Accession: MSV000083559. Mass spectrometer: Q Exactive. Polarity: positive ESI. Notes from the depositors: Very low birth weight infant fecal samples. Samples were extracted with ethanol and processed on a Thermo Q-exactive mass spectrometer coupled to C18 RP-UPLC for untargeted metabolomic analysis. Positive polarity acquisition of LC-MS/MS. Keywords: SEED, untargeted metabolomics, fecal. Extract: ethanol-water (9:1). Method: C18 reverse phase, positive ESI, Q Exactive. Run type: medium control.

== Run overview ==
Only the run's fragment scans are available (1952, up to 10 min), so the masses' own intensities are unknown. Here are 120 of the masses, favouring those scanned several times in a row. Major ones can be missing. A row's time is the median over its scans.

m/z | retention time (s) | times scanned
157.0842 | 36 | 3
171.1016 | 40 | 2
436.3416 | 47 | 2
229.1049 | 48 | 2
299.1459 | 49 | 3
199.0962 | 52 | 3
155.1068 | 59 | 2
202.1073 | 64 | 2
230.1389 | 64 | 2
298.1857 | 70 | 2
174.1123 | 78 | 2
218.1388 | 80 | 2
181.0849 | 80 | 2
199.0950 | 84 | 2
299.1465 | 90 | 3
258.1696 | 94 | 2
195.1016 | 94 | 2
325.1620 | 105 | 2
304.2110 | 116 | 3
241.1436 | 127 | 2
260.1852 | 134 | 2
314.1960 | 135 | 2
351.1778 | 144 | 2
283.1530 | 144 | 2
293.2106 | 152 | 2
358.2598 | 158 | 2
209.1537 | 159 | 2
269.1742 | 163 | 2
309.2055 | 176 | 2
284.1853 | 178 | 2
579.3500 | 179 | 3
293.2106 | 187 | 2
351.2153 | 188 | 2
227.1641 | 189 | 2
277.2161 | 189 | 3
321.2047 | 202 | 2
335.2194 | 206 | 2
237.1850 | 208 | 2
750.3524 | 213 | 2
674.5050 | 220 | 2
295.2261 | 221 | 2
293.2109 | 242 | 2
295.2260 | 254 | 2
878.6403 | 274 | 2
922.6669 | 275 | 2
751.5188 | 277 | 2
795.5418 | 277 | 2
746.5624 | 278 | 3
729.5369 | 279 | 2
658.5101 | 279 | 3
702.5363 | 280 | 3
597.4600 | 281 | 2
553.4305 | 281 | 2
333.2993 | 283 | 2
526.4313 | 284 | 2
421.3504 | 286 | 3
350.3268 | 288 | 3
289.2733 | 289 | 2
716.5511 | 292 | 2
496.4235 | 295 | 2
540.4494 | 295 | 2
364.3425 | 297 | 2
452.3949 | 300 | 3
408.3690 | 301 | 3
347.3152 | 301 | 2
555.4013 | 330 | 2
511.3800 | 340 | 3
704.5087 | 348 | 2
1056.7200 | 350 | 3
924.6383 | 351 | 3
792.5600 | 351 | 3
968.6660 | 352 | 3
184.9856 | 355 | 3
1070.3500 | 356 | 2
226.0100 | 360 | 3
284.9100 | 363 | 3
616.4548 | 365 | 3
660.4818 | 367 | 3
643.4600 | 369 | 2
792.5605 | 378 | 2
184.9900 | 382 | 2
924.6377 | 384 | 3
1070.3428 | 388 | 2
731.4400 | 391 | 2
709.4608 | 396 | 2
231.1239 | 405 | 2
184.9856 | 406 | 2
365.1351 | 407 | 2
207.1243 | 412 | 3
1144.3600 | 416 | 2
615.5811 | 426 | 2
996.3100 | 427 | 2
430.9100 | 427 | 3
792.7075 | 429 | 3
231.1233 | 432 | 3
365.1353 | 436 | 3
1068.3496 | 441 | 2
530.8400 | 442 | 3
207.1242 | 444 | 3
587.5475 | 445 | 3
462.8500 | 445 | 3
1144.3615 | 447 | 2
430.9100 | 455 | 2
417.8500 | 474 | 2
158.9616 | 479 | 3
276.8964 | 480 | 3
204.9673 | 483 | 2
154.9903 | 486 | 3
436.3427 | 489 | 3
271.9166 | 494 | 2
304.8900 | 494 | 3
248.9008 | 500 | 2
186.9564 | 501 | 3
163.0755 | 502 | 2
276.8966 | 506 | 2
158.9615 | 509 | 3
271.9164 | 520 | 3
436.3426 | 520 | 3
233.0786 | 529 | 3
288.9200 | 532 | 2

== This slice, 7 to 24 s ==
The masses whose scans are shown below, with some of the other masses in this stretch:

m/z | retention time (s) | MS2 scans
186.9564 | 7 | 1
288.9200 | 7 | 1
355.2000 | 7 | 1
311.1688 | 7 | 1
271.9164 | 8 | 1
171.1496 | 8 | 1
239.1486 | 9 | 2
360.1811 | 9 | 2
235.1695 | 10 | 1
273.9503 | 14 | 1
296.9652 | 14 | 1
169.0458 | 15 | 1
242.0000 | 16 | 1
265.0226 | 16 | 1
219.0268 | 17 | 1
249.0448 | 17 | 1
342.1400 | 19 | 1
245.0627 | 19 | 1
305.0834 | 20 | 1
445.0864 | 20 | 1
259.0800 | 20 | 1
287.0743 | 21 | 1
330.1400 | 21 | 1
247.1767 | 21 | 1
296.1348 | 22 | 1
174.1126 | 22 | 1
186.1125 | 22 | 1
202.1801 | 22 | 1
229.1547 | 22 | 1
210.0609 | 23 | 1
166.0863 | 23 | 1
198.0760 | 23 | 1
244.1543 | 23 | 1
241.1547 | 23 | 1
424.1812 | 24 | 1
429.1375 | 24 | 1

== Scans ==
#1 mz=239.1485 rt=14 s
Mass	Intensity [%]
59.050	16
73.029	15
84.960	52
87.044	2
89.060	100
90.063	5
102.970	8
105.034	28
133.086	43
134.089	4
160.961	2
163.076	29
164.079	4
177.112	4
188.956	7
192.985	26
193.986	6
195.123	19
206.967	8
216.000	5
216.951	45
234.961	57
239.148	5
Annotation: Tentatively pentaethylene glycol, OCCOCCOCCOCCOCCO (C10H22O6, [M+H]+). (p = 0.53).
Candidates for C10H22O6 [M+H]+, with the chance of each:
  pentaethylene glycol, OCCOCCOCCOCCOCCO: 0.53
  none of these: 0.47

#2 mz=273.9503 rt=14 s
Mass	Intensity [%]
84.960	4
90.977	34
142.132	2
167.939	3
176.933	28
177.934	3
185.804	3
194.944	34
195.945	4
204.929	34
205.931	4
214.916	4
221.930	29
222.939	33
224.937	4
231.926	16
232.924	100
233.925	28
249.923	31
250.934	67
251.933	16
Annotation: Reads as inorganic or metal-containing ion. (p = 0.80)

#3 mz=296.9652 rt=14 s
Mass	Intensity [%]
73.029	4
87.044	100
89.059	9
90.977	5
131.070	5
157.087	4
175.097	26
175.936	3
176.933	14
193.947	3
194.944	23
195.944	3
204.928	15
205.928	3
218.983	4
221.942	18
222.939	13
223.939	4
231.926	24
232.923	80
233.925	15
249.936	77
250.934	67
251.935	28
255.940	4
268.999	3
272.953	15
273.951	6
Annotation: Reads as inorganic or metal-containing ion. (p = 0.80)

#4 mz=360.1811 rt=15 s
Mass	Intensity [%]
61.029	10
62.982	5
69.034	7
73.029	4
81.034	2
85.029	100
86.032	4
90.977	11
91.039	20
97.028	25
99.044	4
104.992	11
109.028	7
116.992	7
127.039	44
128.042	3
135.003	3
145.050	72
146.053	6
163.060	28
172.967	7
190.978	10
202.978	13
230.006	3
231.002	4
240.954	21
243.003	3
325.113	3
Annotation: Tentatively Di(propylene glycol) dibenzoate, CC(COCC(C)OC(=O)c1ccccc1)OC(=O)c1ccccc1 or a related isomer (C20H22O5, [M+NH4]+). This scan alone may not settle the call. (p = 0.61).
Candidates for C20H22O5 [M+NH4]+, with the chance of each:
  Di(propylene glycol) dibenzoate, CC(COCC(C)OC(=O)c1ccccc1)OC(=O)c1ccccc1: 0.29
  2-(2-benzoyloxypropoxy)propyl benzoate, CC(COC(=O)c1ccccc1)OCC(C)OC(=O)c1ccccc1: 0.15
  2-(1-benzoyloxypropan-2-yloxy)propyl benzoate, CC(COC(=O)c1ccccc1)OC(C)COC(=O)c1ccccc1: 0.08
  3-(3-benzoyloxypropoxy)propyl benzoate, O=C(OCCCOCCCOC(=O)c1ccccc1)c1ccccc1: 0.04
  none of these: 0.44

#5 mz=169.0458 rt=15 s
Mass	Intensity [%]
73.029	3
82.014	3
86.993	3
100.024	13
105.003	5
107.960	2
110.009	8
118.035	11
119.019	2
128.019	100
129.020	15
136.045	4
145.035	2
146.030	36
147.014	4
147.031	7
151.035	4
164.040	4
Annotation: Reads as magnesium adduct ion (MgC5H9N2O3+). This scan alone may not settle the call. (p = 0.91)

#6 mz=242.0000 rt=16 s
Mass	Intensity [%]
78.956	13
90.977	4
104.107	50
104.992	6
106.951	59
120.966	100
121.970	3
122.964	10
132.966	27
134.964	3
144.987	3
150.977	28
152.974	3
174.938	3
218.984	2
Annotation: Reads as inorganic or metal-containing ion. This scan alone may not settle the call. (p = 0.75)

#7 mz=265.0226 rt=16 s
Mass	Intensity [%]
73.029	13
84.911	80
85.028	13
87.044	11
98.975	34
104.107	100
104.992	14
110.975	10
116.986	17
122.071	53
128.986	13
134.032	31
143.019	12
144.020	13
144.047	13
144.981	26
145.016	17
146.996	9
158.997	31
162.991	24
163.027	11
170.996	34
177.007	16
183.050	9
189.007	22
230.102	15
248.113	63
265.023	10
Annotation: Low-mass fragments fit 87.044 C4H7O2+, 85.028 C4H5O2+, 73.029 C3H5O2+. Formula: undetermined. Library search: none.

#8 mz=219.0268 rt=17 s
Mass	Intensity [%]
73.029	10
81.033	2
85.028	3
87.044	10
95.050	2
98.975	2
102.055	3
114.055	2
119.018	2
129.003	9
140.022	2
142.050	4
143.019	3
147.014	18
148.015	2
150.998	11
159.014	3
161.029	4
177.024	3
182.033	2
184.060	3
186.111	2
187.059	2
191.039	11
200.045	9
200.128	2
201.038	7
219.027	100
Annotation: Ion formula probably C6H12KO6+. This scan alone may not settle the call.

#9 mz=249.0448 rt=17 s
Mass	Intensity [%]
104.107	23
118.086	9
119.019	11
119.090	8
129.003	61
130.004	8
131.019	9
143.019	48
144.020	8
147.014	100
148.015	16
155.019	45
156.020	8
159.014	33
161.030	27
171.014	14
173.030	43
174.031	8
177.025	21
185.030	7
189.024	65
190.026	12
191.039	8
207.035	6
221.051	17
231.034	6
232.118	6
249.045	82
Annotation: Mass differences fit CO to 221.051, C2H4O2 to 189.024. Formula: undetermined. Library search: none.

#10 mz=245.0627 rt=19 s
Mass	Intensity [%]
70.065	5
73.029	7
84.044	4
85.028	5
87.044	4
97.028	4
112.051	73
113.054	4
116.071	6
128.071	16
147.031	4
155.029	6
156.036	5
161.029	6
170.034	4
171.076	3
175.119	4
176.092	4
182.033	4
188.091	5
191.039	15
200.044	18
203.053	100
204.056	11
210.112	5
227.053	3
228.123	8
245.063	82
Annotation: Mass differences fit C2H2O to 203.053. Likely formula C8H14O7 ([M+Na]+, ion C8H14NaO7+). This scan alone may not settle the call. (p = 0.80)

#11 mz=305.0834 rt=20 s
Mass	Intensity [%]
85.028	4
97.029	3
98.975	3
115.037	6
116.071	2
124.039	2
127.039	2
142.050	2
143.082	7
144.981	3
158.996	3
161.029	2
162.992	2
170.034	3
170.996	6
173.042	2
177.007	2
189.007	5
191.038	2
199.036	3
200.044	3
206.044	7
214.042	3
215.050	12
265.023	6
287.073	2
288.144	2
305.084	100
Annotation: Mass differences fit H2O to 287.073, C5H8O4 to 173.042. Ion formula probably C10H18NaO9+. This scan alone may not settle the call.

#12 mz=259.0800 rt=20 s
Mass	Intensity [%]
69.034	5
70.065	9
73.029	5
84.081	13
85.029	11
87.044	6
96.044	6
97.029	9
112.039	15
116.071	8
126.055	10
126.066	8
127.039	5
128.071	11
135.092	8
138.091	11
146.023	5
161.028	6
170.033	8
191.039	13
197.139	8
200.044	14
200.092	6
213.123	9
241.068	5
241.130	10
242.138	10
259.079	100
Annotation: Low-mass fragments fit 116.071 C5H10NO2+, 112.039 C5H6NO2+, 85.029 C4H5O2+, 84.081 C5H10N+, 70.065 C4H8N+. Possible markers: 84.081 (lysine or pipecolate immonium), 70.065 (proline immonium). Formula: undetermined. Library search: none.

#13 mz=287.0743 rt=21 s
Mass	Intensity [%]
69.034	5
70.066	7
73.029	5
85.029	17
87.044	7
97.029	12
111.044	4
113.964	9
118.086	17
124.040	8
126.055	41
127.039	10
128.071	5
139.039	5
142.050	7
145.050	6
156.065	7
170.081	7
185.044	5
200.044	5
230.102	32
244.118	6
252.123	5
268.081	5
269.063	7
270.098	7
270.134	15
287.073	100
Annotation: Mass differences fit H2O to 269.063. Low-mass fragments fit 142.050 C6H8NO3+, 87.044 C4H7O2+, 85.029 C4H5O2+, 70.066 C4H8N+, 69.034 C4H5O+. Possible markers: 70.066 (proline immonium). Formula: undetermined. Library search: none.

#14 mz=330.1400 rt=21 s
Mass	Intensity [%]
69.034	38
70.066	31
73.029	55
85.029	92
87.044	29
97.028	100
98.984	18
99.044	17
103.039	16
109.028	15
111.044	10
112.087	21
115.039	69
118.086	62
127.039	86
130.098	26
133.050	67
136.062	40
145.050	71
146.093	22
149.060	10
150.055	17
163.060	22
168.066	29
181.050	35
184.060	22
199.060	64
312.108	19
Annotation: Ion formula probably C11H24NO10+. (p = 0.88) Class: Organooxygen compounds. This scan alone may not settle the call.

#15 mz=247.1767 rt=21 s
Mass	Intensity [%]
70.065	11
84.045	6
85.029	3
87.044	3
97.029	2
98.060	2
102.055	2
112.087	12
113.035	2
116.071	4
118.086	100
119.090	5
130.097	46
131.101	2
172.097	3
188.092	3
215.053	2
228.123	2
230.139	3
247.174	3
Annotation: Low-mass fragments fit 118.086 C5H12NO2+, 84.045 C4H6NO+, 70.065 C4H8N+. Ranked ion formulas (unconfirmed): C10H23N4O3+ 0.18. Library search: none.

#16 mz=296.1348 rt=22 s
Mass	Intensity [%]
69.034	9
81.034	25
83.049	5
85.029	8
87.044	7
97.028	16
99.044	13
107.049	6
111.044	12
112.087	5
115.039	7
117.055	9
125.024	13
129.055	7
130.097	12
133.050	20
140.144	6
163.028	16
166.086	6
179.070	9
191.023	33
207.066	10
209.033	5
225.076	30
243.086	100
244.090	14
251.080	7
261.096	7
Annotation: Likely formula C11H18O8 ([M+NH4]+, ion C11H22NO8+). (p = 0.97)

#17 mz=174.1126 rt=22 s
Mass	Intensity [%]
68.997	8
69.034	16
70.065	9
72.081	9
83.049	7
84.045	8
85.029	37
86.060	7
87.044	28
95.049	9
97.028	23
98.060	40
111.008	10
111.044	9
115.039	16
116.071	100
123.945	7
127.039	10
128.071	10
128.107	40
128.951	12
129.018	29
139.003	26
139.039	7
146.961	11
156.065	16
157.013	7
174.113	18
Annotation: Likely formula C8H15NO3 ([M+H]+, ion C8H16NO3+). (p = 0.96).
Candidates for C8H15NO3 [M+H]+, with the chance of each:
  CC(=O)CC(C)NC(C)C(=O)O: 0.10
  CC(=O)CCNCCCC(=O)O (in silico): 0.05
  none of these: 0.85

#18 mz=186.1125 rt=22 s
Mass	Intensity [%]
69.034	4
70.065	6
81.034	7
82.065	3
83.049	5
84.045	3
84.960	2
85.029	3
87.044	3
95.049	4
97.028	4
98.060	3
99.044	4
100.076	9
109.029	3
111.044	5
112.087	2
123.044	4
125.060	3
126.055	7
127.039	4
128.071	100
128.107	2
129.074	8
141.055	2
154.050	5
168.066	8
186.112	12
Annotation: Likely formula C9H15NO3 ([M+H]+, ion C9H16NO3+). (p = 0.95).
Candidates for C9H15NO3 [M+H]+, with the chance of each:
  CC(=O)CC(C)NC1CCOC1=O (in silico): 0.11
  CC(=O)CCN1CCCC1C(=O)O (in silico): 0.09
  none of these: 0.80

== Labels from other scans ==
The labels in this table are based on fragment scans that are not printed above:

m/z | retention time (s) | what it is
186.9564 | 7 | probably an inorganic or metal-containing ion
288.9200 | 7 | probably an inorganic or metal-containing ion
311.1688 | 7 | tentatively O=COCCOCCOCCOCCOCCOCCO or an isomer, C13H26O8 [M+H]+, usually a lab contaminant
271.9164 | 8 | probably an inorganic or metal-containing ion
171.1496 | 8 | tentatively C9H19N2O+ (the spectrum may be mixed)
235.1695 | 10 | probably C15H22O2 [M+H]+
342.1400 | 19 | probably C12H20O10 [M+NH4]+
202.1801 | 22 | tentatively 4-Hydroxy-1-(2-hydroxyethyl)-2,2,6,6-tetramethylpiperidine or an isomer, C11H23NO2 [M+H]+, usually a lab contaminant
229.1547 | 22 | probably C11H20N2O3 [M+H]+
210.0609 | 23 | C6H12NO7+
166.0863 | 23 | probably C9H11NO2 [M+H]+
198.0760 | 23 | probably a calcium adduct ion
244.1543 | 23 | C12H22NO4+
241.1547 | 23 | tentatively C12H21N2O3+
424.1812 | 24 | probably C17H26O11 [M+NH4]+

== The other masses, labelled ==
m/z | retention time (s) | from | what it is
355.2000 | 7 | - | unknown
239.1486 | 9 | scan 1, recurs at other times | tentatively pentaethylene glycol, C10H22O6 [M+H]+, usually a lab contaminant (perhaps background, or a peak's tail)
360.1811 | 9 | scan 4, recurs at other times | tentatively Di(propylene glycol) dibenzoate or an isomer, C20H22O5 [M+NH4]+, usually a lab contaminant (perhaps background, or a peak's tail)
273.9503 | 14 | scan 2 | probably an inorganic or metal-containing ion
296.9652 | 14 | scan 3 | probably an inorganic or metal-containing ion
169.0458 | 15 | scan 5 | probably a magnesium adduct ion
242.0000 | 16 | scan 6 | probably an inorganic or metal-containing ion
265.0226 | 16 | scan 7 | unknown
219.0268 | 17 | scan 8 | tentatively C6H12KO6+
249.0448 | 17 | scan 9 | unknown
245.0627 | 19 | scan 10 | probably C8H14O7 [M+Na]+
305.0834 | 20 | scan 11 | tentatively C10H18NaO9+
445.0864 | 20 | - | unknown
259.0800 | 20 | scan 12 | unknown
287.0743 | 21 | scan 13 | unknown
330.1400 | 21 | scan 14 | tentatively C11H24NO10+
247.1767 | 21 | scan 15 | unknown
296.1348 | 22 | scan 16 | probably C11H18O8 [M+NH4]+
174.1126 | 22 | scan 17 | probably C8H15NO3 [M+H]+
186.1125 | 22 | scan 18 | probably C9H15NO3 [M+H]+
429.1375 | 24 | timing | probably [M+Na]+ of the molecule that gives 424.1812 (C17H26O11)

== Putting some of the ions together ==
- At 24 s, 2 masses probably come from one molecule, C17H26O11: 424.1812 [M+NH4]+ and 429.1375 [M+Na]+.